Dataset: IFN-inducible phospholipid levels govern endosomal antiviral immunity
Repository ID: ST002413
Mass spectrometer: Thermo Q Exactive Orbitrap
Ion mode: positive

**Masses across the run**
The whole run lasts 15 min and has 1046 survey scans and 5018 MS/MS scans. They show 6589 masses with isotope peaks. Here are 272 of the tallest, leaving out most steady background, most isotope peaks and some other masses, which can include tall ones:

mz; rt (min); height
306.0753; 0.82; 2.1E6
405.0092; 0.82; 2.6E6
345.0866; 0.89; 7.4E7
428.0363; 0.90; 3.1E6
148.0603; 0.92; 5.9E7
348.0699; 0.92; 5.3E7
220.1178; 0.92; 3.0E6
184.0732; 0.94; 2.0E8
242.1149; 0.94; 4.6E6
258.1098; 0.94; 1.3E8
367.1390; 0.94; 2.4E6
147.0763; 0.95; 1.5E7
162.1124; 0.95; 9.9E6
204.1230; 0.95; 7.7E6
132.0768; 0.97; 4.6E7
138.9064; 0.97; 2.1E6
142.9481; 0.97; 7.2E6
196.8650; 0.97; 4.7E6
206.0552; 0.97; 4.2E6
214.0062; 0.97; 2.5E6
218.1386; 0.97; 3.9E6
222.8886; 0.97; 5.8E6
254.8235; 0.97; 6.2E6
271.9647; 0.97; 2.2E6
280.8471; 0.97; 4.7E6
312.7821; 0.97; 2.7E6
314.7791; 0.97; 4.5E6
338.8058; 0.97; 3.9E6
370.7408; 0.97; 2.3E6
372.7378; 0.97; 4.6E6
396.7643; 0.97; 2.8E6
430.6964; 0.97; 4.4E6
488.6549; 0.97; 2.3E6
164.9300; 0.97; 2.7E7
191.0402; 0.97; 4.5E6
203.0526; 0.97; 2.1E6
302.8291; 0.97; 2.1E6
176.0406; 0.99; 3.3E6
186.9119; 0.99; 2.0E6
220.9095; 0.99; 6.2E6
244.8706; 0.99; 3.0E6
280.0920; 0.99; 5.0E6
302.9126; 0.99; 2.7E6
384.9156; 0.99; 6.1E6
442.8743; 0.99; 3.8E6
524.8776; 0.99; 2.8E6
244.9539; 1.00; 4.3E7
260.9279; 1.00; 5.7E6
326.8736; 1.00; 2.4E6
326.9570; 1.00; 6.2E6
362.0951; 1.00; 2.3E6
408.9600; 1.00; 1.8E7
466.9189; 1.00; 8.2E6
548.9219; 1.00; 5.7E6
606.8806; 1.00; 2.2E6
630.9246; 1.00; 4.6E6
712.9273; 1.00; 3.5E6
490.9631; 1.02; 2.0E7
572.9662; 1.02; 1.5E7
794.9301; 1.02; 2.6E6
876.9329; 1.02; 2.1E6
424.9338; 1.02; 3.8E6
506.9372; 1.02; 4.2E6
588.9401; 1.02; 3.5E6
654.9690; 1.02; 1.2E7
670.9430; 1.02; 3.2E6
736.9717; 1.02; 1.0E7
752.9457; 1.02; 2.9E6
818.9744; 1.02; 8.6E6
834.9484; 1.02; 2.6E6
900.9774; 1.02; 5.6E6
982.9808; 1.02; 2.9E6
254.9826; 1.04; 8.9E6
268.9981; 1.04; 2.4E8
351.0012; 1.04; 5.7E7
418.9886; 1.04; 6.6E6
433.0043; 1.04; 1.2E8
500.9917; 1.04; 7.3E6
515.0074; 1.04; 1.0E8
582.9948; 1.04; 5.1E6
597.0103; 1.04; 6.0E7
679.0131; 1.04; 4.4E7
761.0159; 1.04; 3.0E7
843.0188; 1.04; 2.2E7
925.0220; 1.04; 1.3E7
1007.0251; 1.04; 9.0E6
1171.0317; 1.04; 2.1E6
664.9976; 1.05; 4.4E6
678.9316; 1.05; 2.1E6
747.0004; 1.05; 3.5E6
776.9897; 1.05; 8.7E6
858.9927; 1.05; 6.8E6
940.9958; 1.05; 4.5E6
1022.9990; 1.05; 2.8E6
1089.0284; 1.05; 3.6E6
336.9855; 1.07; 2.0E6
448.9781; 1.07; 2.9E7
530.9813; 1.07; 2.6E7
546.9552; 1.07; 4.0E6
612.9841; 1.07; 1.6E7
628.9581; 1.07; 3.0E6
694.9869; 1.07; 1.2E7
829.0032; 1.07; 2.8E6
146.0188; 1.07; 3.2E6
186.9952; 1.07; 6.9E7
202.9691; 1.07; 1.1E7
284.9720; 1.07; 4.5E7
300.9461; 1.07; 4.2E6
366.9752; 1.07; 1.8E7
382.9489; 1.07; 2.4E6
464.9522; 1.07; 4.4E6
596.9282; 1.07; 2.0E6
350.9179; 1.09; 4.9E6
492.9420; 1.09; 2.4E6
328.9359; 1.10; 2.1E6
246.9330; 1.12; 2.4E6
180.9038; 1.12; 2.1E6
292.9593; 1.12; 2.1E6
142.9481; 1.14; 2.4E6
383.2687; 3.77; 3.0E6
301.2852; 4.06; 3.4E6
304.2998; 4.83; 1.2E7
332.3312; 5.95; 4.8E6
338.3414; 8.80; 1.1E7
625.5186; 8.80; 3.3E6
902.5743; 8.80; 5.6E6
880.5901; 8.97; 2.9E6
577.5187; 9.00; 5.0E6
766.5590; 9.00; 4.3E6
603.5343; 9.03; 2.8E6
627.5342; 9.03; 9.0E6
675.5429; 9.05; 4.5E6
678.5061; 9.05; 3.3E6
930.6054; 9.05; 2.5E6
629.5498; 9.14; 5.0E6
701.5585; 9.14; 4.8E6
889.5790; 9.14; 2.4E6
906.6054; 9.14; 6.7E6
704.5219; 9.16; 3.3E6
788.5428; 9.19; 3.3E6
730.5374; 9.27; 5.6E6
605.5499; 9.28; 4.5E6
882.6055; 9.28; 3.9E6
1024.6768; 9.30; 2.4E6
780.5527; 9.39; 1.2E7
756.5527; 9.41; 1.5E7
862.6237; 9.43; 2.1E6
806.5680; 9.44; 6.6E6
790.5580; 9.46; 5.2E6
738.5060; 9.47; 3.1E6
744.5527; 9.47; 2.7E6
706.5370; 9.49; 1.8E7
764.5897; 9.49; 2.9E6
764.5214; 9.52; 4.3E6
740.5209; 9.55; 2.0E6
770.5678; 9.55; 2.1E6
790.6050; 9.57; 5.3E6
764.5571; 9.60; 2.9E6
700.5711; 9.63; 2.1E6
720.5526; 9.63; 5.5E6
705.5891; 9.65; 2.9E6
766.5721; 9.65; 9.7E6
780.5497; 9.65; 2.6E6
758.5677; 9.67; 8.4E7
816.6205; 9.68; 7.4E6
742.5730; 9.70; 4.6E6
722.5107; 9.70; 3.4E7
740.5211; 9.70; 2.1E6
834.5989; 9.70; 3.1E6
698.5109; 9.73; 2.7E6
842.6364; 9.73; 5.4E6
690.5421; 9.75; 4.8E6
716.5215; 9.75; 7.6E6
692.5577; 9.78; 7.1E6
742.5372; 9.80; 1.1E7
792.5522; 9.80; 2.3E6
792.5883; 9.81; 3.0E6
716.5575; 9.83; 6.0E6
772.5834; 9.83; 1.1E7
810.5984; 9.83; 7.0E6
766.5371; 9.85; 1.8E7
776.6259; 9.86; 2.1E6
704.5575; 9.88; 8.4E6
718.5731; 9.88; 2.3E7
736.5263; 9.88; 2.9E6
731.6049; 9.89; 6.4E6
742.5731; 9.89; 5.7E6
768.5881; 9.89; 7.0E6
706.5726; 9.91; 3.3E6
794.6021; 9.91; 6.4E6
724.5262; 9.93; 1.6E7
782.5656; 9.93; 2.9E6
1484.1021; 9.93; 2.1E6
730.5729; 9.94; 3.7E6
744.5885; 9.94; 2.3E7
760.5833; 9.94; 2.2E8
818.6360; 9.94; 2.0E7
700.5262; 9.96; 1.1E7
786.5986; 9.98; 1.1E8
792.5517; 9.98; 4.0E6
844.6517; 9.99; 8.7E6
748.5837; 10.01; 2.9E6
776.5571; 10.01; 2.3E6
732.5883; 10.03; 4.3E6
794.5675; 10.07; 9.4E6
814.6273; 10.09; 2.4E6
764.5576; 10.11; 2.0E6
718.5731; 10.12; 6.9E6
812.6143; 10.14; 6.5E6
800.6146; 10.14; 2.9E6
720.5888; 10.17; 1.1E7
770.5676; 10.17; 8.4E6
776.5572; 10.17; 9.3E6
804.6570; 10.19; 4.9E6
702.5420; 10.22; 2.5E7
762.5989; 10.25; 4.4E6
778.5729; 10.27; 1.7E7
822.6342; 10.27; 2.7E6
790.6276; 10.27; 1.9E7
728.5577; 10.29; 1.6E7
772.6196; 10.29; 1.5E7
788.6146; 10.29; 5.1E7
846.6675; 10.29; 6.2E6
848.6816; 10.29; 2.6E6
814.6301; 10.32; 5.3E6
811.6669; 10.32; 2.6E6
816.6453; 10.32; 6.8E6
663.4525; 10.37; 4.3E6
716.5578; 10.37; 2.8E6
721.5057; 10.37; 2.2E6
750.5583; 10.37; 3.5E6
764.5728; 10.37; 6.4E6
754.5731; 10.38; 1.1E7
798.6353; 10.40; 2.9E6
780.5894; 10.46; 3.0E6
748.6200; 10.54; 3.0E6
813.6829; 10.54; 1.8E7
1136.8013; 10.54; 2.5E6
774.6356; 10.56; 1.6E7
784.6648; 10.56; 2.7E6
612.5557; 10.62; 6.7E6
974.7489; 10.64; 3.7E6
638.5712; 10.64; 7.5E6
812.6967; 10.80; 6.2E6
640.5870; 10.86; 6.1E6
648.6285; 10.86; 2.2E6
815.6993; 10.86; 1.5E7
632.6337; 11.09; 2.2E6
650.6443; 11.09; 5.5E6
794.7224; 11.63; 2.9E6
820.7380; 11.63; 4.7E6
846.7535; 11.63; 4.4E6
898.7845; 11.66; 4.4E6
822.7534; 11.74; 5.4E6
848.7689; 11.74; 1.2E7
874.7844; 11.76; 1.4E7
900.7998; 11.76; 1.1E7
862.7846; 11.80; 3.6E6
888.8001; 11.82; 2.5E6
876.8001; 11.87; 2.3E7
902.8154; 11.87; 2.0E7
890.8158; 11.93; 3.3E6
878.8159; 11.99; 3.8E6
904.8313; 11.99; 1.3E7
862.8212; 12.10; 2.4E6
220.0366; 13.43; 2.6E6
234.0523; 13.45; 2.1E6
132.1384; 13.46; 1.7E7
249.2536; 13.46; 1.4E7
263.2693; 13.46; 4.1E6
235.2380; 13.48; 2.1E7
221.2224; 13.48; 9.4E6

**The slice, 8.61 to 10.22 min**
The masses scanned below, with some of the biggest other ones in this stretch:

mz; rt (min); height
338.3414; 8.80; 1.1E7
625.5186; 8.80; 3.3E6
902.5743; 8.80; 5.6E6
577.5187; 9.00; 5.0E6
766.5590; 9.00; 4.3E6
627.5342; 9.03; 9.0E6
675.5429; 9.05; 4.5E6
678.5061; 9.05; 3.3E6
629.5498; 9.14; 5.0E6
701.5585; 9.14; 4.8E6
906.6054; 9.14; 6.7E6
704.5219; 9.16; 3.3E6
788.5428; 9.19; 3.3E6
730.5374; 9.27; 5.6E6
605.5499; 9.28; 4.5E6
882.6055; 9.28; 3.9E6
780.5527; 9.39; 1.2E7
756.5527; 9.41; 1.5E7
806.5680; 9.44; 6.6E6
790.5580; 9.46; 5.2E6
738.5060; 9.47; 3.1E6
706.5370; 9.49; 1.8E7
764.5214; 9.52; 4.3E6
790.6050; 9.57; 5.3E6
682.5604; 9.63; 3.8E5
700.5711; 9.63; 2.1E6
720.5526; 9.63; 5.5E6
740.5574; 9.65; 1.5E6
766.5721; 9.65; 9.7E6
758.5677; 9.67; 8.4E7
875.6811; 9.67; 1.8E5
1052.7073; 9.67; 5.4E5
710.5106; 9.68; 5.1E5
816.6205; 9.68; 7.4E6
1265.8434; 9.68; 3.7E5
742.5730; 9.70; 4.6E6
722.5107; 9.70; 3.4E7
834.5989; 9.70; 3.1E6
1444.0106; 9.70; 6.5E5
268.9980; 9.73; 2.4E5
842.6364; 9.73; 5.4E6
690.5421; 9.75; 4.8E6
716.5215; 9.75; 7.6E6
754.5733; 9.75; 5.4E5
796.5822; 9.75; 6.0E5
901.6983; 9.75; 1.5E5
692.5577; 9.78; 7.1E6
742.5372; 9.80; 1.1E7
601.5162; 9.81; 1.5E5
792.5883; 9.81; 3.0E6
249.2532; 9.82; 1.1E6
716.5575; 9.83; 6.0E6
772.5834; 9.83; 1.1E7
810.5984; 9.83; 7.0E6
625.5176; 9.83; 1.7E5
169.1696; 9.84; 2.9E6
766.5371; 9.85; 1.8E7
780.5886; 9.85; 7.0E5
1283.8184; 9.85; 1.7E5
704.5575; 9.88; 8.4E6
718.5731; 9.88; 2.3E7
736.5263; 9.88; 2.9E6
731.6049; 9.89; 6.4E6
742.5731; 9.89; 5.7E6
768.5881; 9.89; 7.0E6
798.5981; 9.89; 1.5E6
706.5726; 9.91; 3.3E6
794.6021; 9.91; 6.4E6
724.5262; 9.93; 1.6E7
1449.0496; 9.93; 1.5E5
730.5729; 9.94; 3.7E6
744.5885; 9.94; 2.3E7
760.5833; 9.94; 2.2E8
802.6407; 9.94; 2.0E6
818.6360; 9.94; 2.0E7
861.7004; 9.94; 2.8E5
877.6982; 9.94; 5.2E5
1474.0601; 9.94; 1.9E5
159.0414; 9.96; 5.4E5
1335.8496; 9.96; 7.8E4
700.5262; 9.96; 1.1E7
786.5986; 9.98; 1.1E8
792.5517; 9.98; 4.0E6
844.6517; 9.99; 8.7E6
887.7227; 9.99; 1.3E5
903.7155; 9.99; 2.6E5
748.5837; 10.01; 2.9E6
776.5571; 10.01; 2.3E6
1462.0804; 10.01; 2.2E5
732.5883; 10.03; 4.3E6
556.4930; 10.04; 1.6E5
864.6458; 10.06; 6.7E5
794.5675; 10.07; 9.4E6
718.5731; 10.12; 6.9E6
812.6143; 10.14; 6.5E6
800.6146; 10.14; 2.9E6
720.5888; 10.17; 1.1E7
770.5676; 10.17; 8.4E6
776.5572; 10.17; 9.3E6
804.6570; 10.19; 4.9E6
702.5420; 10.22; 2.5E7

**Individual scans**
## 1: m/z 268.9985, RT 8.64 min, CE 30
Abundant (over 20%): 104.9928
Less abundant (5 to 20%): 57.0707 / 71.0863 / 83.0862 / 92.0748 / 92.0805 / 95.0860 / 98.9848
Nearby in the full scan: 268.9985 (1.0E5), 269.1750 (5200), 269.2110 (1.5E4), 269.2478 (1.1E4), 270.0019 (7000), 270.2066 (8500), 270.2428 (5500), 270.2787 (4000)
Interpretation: Probably not a sample metabolite as such: salt cluster ion, C6H9O6Na4+. (p = 0.97)

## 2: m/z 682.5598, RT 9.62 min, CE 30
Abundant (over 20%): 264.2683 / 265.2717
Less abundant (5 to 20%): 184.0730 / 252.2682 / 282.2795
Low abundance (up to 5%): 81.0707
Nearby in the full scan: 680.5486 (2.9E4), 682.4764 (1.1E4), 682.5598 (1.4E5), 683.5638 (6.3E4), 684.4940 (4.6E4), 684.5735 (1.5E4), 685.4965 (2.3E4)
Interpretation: Tentative composition C40H76NO7+.

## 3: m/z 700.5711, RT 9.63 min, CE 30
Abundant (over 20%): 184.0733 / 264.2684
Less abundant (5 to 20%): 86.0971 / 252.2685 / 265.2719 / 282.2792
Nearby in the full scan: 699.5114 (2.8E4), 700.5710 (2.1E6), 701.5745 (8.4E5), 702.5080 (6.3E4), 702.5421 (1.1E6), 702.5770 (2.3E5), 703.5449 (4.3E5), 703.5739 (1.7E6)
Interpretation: Fragments are those of a hexosylceramide. Mass fits HexCer 18:1;O2/16:0, C40H77NO8, as [M+H]+. Double-bond positions are not determined.
Assigned peaks:
m/z 252.2685 C17H34N+
m/z 264.2684 C18H34N+
m/z 282.2792 C18H36NO+

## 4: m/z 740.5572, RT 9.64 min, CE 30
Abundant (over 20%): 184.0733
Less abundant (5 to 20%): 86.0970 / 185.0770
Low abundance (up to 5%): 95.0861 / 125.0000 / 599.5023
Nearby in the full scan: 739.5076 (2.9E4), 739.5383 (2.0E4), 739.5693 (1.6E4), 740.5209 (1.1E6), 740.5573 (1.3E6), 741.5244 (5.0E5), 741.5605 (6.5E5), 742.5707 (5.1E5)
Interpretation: Likely the lipid PC O-34:4 (C42H78NO7P, [M+H]+). (p = 0.87).
Assigned peaks:
m/z 86.0970 C5H12N+
m/z 184.0733 C5H15NO4P+

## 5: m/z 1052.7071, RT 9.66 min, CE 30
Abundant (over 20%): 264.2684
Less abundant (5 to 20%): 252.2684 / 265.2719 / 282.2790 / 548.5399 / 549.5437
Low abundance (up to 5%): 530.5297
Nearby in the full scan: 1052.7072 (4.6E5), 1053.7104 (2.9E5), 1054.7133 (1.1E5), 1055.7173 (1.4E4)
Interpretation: Ion C54H102NO18+, likely [M+H]+ of C54H101NO18; structure open. (p = 0.97). Class: Sphingolipids.
Ranked candidates for C54H101NO18 [M+H]+:
CCCCCCCCCCCCCC=CC(O)C(COC1OC(CO)C(OC2OC(CO)C(OC3OC(CO)C(O)C(O)C3O)C(O)C2O)C(O)C1O)NC(=O)CCCCCCCCCCCCCCCCC: 0.27
iGb3Cer d18:1/18:0, CCCCCCCCCCCCCC=CC(O)C(COC1OC(CO)C(OC2OC(CO)C(O)C(OC3OC(CO)C(O)C(O)C3O)C2O)C(O)C1O)NC(=O)CCCCCCCCCCCCCCCCC: 0.10
not listed: 0.63
Assigned peaks:
m/z 264.2684 C18H34N+
m/z 282.2790 C18H36NO+

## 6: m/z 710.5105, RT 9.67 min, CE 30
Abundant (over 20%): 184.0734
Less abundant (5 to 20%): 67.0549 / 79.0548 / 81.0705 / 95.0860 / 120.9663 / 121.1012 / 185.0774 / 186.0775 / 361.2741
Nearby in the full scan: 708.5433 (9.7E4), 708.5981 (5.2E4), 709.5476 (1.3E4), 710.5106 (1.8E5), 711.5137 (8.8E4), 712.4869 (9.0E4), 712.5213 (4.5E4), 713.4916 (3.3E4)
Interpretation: Small ions: 121.1012 C9H13+, 95.0860 C7H11+, 81.0705 C6H9+, 79.0548 C6H7+, 67.0549 C5H7+. Candidate ion formulas, none certain: C42H68N3O6+ 0.21. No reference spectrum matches.

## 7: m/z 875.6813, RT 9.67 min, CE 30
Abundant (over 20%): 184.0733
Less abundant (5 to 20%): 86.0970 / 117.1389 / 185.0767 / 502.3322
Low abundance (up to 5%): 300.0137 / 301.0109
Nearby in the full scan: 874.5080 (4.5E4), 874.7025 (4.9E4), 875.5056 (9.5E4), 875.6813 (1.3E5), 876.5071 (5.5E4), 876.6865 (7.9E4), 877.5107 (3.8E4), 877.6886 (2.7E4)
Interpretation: Small ions: 117.1389 C6H17N2+, 86.0970 C5H12N+. No confident formula. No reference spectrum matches.

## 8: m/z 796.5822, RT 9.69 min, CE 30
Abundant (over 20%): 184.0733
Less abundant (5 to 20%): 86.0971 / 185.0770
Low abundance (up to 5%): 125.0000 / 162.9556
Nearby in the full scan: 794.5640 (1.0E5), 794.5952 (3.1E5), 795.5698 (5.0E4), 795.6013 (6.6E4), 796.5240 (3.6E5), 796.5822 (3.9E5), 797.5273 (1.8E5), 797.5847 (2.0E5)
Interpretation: Tentative composition C45H83NO8P+. (p = 0.88).
Assigned peaks:
m/z 86.0971 C5H12N+
m/z 125.0000 C2H6O4P+
m/z 184.0733 C5H15NO4P+

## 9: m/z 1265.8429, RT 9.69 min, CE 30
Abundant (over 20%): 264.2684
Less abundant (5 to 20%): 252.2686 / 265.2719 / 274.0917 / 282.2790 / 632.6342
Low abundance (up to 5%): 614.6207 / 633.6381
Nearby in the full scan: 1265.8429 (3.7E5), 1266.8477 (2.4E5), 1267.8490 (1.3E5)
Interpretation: [M+H]+ of C65H120N2O21; a weak lead is GM3 d18:1/24:0, CCCCCCCCCCCCCC=CC(O)C(COC1OC(CO)C(OC2OC(CO)C(O)C(OC3(C(=O)O)CC(O)C(NC(C)=O)C(C(O)C(O)CO)O3)C2O)C(O)C1O)NC(=O)CCCCCCCCCCCCCCCCCCCCCCC or something close to it. (p = 0.61). Class: Sphingolipids.
Assigned peaks:
m/z 252.2686 C17H34N+
m/z 264.2684 C18H34N+
m/z 282.2790 C18H36NO+

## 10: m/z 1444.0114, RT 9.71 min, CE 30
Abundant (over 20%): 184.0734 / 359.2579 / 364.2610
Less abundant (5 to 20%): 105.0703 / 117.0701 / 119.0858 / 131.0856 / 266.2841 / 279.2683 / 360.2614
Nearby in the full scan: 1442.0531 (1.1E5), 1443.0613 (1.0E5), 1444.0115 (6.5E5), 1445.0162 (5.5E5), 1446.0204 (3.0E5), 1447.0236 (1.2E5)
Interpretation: Likely the lipid PE O-36:6 (C41H72NO7P, [2M+H]+). This ion alone may not settle the call. (p = 0.89).
Assigned peaks:
m/z 105.0703 C8H9+
m/z 117.0701 C9H9+
m/z 119.0858 C9H11+
m/z 131.0856 C10H11+
m/z 184.0734 C5H15NO4P+
m/z 266.2841 C18H36N+
m/z 279.2683 C19H35O+
m/z 359.2579 C23H35O3+
m/z 364.2610 C18H39NO4P+

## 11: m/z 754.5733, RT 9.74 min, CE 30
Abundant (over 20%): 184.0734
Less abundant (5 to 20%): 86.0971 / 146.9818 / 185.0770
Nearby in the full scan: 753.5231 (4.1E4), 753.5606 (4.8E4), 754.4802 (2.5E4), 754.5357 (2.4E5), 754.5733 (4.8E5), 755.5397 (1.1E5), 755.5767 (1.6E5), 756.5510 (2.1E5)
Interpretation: Tentative composition C43H81NO7P+. (p = 0.66).
Assigned peaks:
m/z 86.0971 C5H12N+
m/z 184.0734 C5H15NO4P+

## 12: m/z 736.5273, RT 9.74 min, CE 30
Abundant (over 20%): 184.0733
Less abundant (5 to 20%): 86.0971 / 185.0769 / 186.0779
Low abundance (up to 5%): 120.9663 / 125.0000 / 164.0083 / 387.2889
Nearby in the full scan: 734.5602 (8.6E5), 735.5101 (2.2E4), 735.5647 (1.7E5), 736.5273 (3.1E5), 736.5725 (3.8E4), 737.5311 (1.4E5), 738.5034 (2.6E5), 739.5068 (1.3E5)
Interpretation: ether phosphatidylcholine; PC O-34:6; C42H74NO7P; [M+H]+.
Assigned peaks:
m/z 86.0971 C5H12N+
m/z 125.0000 C2H6O4P+
m/z 184.0733 C5H15NO4P+

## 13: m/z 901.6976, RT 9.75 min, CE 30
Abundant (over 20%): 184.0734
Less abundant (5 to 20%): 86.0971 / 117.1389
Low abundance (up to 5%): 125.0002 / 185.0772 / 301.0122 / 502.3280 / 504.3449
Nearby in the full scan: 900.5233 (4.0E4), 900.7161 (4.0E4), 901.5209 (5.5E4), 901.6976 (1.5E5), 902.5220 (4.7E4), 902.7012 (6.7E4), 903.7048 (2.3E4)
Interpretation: A weak lead: PC 42:3;O, C50H94NO9P, [M+NH4]+. (p = 0.70).
Assigned peaks:
m/z 86.0971 C5H12N+
m/z 117.1389 C6H17N2+
m/z 184.0734 C5H15NO4P+
m/z 301.0122 C11H10O8P+

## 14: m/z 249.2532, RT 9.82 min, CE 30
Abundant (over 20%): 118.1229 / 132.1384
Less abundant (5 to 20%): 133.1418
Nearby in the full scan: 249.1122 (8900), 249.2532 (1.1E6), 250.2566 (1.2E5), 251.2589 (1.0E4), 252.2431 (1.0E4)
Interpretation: Small ions: 132.1384 C7H18NO+, 118.1229 C6H16NO+. No confident formula. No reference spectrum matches.

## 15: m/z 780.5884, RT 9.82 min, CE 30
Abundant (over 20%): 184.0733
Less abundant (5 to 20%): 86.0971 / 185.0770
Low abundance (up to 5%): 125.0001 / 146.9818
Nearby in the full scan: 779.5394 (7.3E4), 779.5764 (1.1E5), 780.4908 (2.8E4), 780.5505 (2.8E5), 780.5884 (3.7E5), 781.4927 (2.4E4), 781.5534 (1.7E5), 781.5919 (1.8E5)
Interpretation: Ion C45H83NO7P+, likely [M+H]+ of C45H82NO7P; structure open. (p = 0.88).
Assigned peaks:
m/z 86.0971 C5H12N+
m/z 184.0733 C5H15NO4P+

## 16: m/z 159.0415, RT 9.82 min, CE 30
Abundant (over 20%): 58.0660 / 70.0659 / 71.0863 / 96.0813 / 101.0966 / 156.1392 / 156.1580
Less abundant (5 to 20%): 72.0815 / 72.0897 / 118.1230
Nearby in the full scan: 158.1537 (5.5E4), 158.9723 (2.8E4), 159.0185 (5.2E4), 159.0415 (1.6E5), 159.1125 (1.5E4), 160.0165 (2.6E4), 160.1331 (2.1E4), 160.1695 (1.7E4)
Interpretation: No confident formula. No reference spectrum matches.

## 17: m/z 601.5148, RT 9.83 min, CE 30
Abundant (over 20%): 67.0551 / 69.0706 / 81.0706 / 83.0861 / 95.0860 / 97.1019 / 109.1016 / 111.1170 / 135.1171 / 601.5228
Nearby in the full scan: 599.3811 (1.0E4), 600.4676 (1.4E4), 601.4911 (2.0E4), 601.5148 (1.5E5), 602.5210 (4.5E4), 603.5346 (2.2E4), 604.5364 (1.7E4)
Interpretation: Ion C39H69O4+, likely [M+H-H2O]+ of C39H70O5; structure open. (p = 0.88). Class: Glycerolipids.
Assigned peaks:
m/z 67.0551 C5H7+
m/z 69.0706 C5H9+
m/z 81.0706 C6H9+
m/z 83.0861 C6H11+
m/z 95.0860 C7H11+
m/z 97.1019 C7H13+
m/z 109.1016 C8H13+
m/z 111.1170 C8H15+
m/z 135.1171 C10H15+
m/z 601.5228 C39H69O4+ precursor

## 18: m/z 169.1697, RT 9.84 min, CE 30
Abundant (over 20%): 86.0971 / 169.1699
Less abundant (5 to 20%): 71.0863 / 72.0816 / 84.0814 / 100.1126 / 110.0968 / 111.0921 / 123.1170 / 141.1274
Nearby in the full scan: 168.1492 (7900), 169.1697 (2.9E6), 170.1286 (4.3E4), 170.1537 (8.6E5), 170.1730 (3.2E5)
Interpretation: Tentative composition C10H21N2+. (p = 0.56).
Assigned peaks:
m/z 71.0863 C5H11+ (C5H10N2 lost)
m/z 72.0816 C4H10N+ (C6H11N lost)
m/z 84.0814 C5H10N+ (C5H11N lost)
m/z 86.0971 C5H12N+ (C5H9N lost)
m/z 100.1126 C6H14N+ (C4H7N lost)
m/z 110.0968 C7H12N+ (C3H9N lost)
m/z 111.0921 C6H11N2+ (C4H10 lost)
m/z 123.1170 C9H15+ (CH6N2 lost)
m/z 169.1699 C10H21N2+ precursor

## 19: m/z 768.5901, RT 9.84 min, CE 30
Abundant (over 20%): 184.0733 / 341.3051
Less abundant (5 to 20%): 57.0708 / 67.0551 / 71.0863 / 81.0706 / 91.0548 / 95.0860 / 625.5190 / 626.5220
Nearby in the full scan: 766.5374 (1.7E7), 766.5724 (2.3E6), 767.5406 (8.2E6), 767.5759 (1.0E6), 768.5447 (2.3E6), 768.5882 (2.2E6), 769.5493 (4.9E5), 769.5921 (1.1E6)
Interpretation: Tentative composition C44H83NO7P+. (p = 0.85) The spectrum may be mixed.
Assigned peaks:
m/z 57.0708 C4H9+
m/z 67.0551 C5H7+
m/z 71.0863 C5H11+
m/z 81.0706 C6H9+
m/z 91.0548 C7H7+
m/z 95.0860 C7H11+
m/z 184.0733 C5H15NO4P+
m/z 341.3051 C21H41O3+

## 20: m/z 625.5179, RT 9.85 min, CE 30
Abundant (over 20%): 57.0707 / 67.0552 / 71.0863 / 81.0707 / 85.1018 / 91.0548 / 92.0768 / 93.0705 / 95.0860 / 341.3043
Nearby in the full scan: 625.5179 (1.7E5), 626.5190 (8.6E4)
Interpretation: Small ions: 95.0860 C7H11+, 93.0705 C7H9+, 91.0548 C7H7+, 85.1018 C6H13+, 81.0707 C6H9+, 71.0863 C5H11+, 67.0552 C5H7+, 57.0707 C4H9+. No confident formula. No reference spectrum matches.

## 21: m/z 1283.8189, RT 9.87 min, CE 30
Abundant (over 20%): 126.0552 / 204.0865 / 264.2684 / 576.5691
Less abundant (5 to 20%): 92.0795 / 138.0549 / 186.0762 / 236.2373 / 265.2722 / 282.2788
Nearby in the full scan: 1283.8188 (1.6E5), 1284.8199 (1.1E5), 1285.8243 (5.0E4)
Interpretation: [M+H]+ of C64H118N2O23; a weak lead is GA1 d18:1/20:0, CCCCCCCCCCCCCC=CC(O)C(COC1OC(CO)C(OC2OC(CO)C(OC3OC(CO)C(O)C(OC4OC(CO)C(O)C(O)C4O)C3NC(C)=O)C(O)C2O)C(O)C1O)NC(=O)CCCCCCCCCCCCCCCCCCC or something close to it. (p = 0.52). Class: Sphingolipids.
Assigned peaks:
m/z 126.0552 C6H8NO2+
m/z 138.0549 C7H8NO2+
m/z 186.0762 C8H12NO4+
m/z 204.0865 C8H14NO5+
m/z 236.2373 C16H30N+
m/z 264.2684 C18H34N+

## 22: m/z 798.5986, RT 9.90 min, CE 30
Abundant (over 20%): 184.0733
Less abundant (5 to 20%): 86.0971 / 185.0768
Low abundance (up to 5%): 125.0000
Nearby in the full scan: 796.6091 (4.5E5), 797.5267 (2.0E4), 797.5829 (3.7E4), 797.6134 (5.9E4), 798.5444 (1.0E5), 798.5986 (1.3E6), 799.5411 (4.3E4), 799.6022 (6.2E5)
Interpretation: Tentative composition C45H85NO8P+. (p = 0.89). Class: Glycerophospholipids.
Assigned peaks:
m/z 86.0971 C5H12N+
m/z 184.0733 C5H15NO4P+

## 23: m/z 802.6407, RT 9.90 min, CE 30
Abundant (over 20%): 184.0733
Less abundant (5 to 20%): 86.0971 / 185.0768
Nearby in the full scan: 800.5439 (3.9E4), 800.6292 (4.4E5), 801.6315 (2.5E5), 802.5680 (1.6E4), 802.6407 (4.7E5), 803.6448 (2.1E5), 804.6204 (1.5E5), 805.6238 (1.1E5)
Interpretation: A weak lead: SM 39:3;O3, C44H85N2O7P, [M+NH4]+. (p = 0.61).
Assigned peaks:
m/z 86.0971 C5H12N+

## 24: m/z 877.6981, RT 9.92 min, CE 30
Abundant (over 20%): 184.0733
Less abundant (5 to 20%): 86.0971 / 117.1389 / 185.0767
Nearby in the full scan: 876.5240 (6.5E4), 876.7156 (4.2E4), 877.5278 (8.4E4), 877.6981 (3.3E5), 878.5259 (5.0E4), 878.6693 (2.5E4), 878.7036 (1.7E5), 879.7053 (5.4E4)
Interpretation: Small ions: 117.1389 C6H17N2+, 86.0971 C5H12N+. No confident formula. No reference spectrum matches.

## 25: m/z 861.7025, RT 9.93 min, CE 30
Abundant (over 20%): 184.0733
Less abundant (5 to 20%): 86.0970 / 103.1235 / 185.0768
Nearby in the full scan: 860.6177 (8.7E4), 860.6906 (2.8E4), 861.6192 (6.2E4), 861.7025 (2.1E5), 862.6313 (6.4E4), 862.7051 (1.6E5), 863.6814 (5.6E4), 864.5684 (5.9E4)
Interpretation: Ion C48H98N2O8P+, likely [M+NH4]+ of C48H94NO8P; structure open. (p = 0.77).
Assigned peaks:
m/z 86.0970 C5H12N+
m/z 103.1235 C5H15N2+
m/z 184.0733 C5H15NO4P+

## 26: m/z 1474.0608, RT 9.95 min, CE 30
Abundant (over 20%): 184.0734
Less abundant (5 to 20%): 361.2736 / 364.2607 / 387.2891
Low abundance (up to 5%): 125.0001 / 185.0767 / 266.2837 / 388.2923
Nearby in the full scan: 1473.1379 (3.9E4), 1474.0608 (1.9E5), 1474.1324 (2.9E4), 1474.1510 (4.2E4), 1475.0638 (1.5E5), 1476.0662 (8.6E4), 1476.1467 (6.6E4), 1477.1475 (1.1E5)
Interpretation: Likely the lipid PE O-36:4 (C41H76NO7P, [2M+Na]+). This ion alone may not settle the call. (p = 0.87).
Assigned peaks:
m/z 387.2891 C23H40NaO3+

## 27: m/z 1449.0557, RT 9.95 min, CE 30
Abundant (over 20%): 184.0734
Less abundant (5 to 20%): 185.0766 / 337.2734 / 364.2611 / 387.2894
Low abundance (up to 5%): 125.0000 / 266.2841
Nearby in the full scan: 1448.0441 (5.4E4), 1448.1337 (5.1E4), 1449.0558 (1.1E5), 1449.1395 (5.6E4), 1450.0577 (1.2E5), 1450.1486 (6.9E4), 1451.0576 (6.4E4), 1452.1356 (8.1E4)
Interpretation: Tentative composition C78H152N3O16P2+.
Assigned peaks:
m/z 125.0000 C2H6O4P+
m/z 337.2734 C19H35N3O2+•

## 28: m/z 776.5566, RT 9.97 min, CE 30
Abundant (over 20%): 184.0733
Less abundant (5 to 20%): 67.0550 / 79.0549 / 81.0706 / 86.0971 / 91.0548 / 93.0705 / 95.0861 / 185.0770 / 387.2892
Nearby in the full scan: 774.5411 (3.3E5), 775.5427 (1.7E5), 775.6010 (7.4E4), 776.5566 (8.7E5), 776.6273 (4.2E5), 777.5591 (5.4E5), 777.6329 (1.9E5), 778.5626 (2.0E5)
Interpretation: The ion is C45H79NO7P+. (p = 0.98).
Assigned peaks:
m/z 67.0550 C5H7+
m/z 79.0549 C6H7+
m/z 81.0706 C6H9+
m/z 86.0971 C5H12N+
m/z 91.0548 C7H7+
m/z 93.0705 C7H9+
m/z 95.0861 C7H11+
m/z 184.0733 C5H15NO4P+
m/z 387.2892 C25H39O3+

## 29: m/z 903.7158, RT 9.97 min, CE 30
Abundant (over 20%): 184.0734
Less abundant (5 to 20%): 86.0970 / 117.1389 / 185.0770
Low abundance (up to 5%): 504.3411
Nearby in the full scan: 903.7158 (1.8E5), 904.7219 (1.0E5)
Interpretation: Small ions: 117.1389 C6H17N2+, 86.0970 C5H12N+. No confident formula. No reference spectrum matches.

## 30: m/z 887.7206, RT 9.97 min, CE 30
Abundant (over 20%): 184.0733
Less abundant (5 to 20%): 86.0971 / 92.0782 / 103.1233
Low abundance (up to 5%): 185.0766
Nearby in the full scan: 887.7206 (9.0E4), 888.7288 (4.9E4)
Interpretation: Small ions: 103.1233 C5H15N2+, 86.0971 C5H12N+. No confident formula. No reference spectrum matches.

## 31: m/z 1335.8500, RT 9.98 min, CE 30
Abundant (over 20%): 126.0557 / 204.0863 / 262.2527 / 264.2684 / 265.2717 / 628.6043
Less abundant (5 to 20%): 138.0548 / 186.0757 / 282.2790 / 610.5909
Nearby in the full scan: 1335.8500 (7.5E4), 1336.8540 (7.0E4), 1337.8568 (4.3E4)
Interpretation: Ion C68H123N2O23+, likely [M+H]+ of C68H122N2O23; structure open. (p = 0.73). Class: Sphingolipids.
Assigned peaks:
m/z 126.0557 C6H8NO2+
m/z 138.0548 C7H8NO2+
m/z 264.2684 C18H34N+
m/z 282.2790 C18H36NO+

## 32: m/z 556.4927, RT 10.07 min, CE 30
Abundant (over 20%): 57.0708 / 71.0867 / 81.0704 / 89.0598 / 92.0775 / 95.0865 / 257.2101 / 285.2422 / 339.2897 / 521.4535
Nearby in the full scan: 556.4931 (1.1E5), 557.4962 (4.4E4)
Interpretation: The ion is C33H66NO5+.

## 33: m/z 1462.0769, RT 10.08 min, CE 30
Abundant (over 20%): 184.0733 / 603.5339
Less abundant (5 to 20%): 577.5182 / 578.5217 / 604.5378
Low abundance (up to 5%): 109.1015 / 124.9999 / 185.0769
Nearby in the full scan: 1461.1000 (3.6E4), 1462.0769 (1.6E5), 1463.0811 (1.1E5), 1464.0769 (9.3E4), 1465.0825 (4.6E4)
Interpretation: Likely the lipid PE 34:0 (C39H78NO8P, [2M+Na]+). This ion alone may not settle the call. (p = 0.85)

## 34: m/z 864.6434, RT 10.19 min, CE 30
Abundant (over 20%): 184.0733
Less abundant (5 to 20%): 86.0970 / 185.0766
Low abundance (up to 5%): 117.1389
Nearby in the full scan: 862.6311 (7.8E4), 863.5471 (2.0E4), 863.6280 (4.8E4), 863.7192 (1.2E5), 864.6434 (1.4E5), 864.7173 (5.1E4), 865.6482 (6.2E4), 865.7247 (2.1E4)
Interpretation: Fragments are those of a phosphatidylcholine. Mass fits PC 42:5, C50H90NO8P, as [M+H]+. Sum composition; the individual chains are not resolved.
Assigned peaks:
m/z 86.0970 C5H12N+
m/z 184.0733 C5H15NO4P+

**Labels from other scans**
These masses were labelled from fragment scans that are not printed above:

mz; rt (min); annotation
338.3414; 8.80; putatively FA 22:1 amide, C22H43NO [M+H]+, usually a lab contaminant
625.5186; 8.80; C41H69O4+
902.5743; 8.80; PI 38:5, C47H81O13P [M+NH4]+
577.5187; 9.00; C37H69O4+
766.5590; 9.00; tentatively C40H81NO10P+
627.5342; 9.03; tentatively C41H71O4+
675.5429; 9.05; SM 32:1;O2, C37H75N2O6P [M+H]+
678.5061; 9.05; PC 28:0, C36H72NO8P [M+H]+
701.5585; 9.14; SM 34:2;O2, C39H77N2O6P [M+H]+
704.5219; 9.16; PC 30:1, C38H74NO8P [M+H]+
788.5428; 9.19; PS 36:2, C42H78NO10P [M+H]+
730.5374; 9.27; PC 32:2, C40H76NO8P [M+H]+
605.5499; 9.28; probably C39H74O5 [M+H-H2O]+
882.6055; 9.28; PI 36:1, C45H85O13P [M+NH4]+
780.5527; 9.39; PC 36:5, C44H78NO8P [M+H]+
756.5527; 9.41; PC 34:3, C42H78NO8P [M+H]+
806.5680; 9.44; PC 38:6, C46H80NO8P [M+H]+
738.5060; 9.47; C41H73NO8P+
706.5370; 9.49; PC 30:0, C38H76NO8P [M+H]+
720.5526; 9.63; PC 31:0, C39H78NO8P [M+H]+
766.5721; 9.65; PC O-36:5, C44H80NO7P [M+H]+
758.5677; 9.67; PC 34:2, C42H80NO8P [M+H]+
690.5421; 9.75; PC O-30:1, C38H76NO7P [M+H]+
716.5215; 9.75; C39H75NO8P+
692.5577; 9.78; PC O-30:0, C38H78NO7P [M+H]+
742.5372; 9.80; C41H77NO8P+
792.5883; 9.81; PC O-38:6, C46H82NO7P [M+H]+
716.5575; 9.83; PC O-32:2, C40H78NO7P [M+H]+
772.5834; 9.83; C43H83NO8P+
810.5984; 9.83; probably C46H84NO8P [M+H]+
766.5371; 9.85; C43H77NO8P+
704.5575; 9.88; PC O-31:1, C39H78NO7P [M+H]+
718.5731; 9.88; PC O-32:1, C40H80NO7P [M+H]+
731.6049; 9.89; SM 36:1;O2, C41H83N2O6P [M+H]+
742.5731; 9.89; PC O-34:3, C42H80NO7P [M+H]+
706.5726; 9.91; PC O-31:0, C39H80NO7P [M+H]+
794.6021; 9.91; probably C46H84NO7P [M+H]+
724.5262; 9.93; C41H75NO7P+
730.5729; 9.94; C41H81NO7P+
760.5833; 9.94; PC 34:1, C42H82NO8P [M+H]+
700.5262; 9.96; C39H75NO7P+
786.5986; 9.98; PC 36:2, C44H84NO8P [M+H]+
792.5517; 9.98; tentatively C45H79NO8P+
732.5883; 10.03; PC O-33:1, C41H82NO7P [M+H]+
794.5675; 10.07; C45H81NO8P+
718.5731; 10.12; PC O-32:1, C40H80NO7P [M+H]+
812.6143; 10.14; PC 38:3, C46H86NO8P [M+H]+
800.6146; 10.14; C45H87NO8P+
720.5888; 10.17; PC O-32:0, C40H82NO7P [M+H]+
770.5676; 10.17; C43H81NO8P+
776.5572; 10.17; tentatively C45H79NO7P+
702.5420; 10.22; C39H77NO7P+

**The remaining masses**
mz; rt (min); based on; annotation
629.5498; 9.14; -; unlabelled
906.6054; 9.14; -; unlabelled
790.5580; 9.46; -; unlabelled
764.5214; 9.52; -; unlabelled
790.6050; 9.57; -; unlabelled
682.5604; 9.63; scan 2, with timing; probably [M+H-H2O]+ of the molecule that gives 700.5711 (HexCer 18:1;O2/16:0)
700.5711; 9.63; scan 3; HexCer 18:1;O2/16:0, C40H77NO8 [M+H]+
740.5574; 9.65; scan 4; likely PC O-34:4, C42H78NO7P [M+H]+
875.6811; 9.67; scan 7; unlabelled
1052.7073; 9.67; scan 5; probably C54H101NO18 [M+H]+
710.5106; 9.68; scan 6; unlabelled
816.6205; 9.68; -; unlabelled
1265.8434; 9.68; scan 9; tentatively GM3 d18:1/24:0 or an isomer, C65H120N2O21 [M+H]+
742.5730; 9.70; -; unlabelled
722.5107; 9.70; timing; probably [M+H]+ of the molecule that gives 1444.0106 (likely PE O-36:6)
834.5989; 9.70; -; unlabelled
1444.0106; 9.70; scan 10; likely PE O-36:6, C41H72NO7P [2M+H]+
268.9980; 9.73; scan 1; probably a salt cluster ion
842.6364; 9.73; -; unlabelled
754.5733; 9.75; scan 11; tentatively C43H81NO7P+
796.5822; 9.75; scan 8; tentatively C45H83NO8P+
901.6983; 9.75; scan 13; tentatively PC 42:3;O, C50H94NO9P [M+NH4]+
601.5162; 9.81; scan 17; probably C39H70O5 [M+H-H2O]+
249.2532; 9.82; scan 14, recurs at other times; unlabelled (perhaps background, or a peak's tail)
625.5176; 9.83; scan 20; unlabelled
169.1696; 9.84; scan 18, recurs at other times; tentatively C10H21N2+ (perhaps background, or a peak's tail)
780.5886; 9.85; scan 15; probably C45H82NO7P [M+H]+
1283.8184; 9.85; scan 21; tentatively GA1 d18:1/20:0 or an isomer, C64H118N2O23 [M+H]+
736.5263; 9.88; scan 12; PC O-34:6, C42H74NO7P [M+H]+
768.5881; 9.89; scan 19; tentatively C44H83NO7P+ (the spectrum may be mixed)
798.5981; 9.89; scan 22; tentatively C45H85NO8P+
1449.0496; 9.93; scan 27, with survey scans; probably an isotope peak of 1448.0449, and not the ion that its scan alone suggests
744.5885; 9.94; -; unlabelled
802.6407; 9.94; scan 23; tentatively SM 39:3;O3, C44H85N2O7P [M+NH4]+
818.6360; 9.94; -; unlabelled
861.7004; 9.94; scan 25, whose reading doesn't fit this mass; unlabelled
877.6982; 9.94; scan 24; unlabelled
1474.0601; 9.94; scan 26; likely PE O-36:4, C41H76NO7P [2M+Na]+
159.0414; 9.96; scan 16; unlabelled
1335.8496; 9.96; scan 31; probably C68H122N2O23 [M+H]+
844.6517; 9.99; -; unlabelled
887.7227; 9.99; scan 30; unlabelled
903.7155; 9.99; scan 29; unlabelled
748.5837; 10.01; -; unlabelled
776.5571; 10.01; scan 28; C45H79NO7P+
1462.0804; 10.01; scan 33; likely PE 34:0, C39H78NO8P [2M+Na]+
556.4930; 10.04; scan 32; probably C33H66NO5+
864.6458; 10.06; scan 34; PC 42:5, C50H90NO8P [M+H]+
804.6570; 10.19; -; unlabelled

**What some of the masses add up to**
- At 9.63 min, 2 masses probably come from one molecule, HexCer 18:1;O2/16:0 (C40H77NO8): 700.5711 [M+H]+ and 682.5604 [M+H-H2O]+.
- At 9.70 min, 2 masses probably come from one molecule, likely PE O-36:6 (C41H72NO7P): 1444.0106 [2M+H]+ and 722.5107 [M+H]+.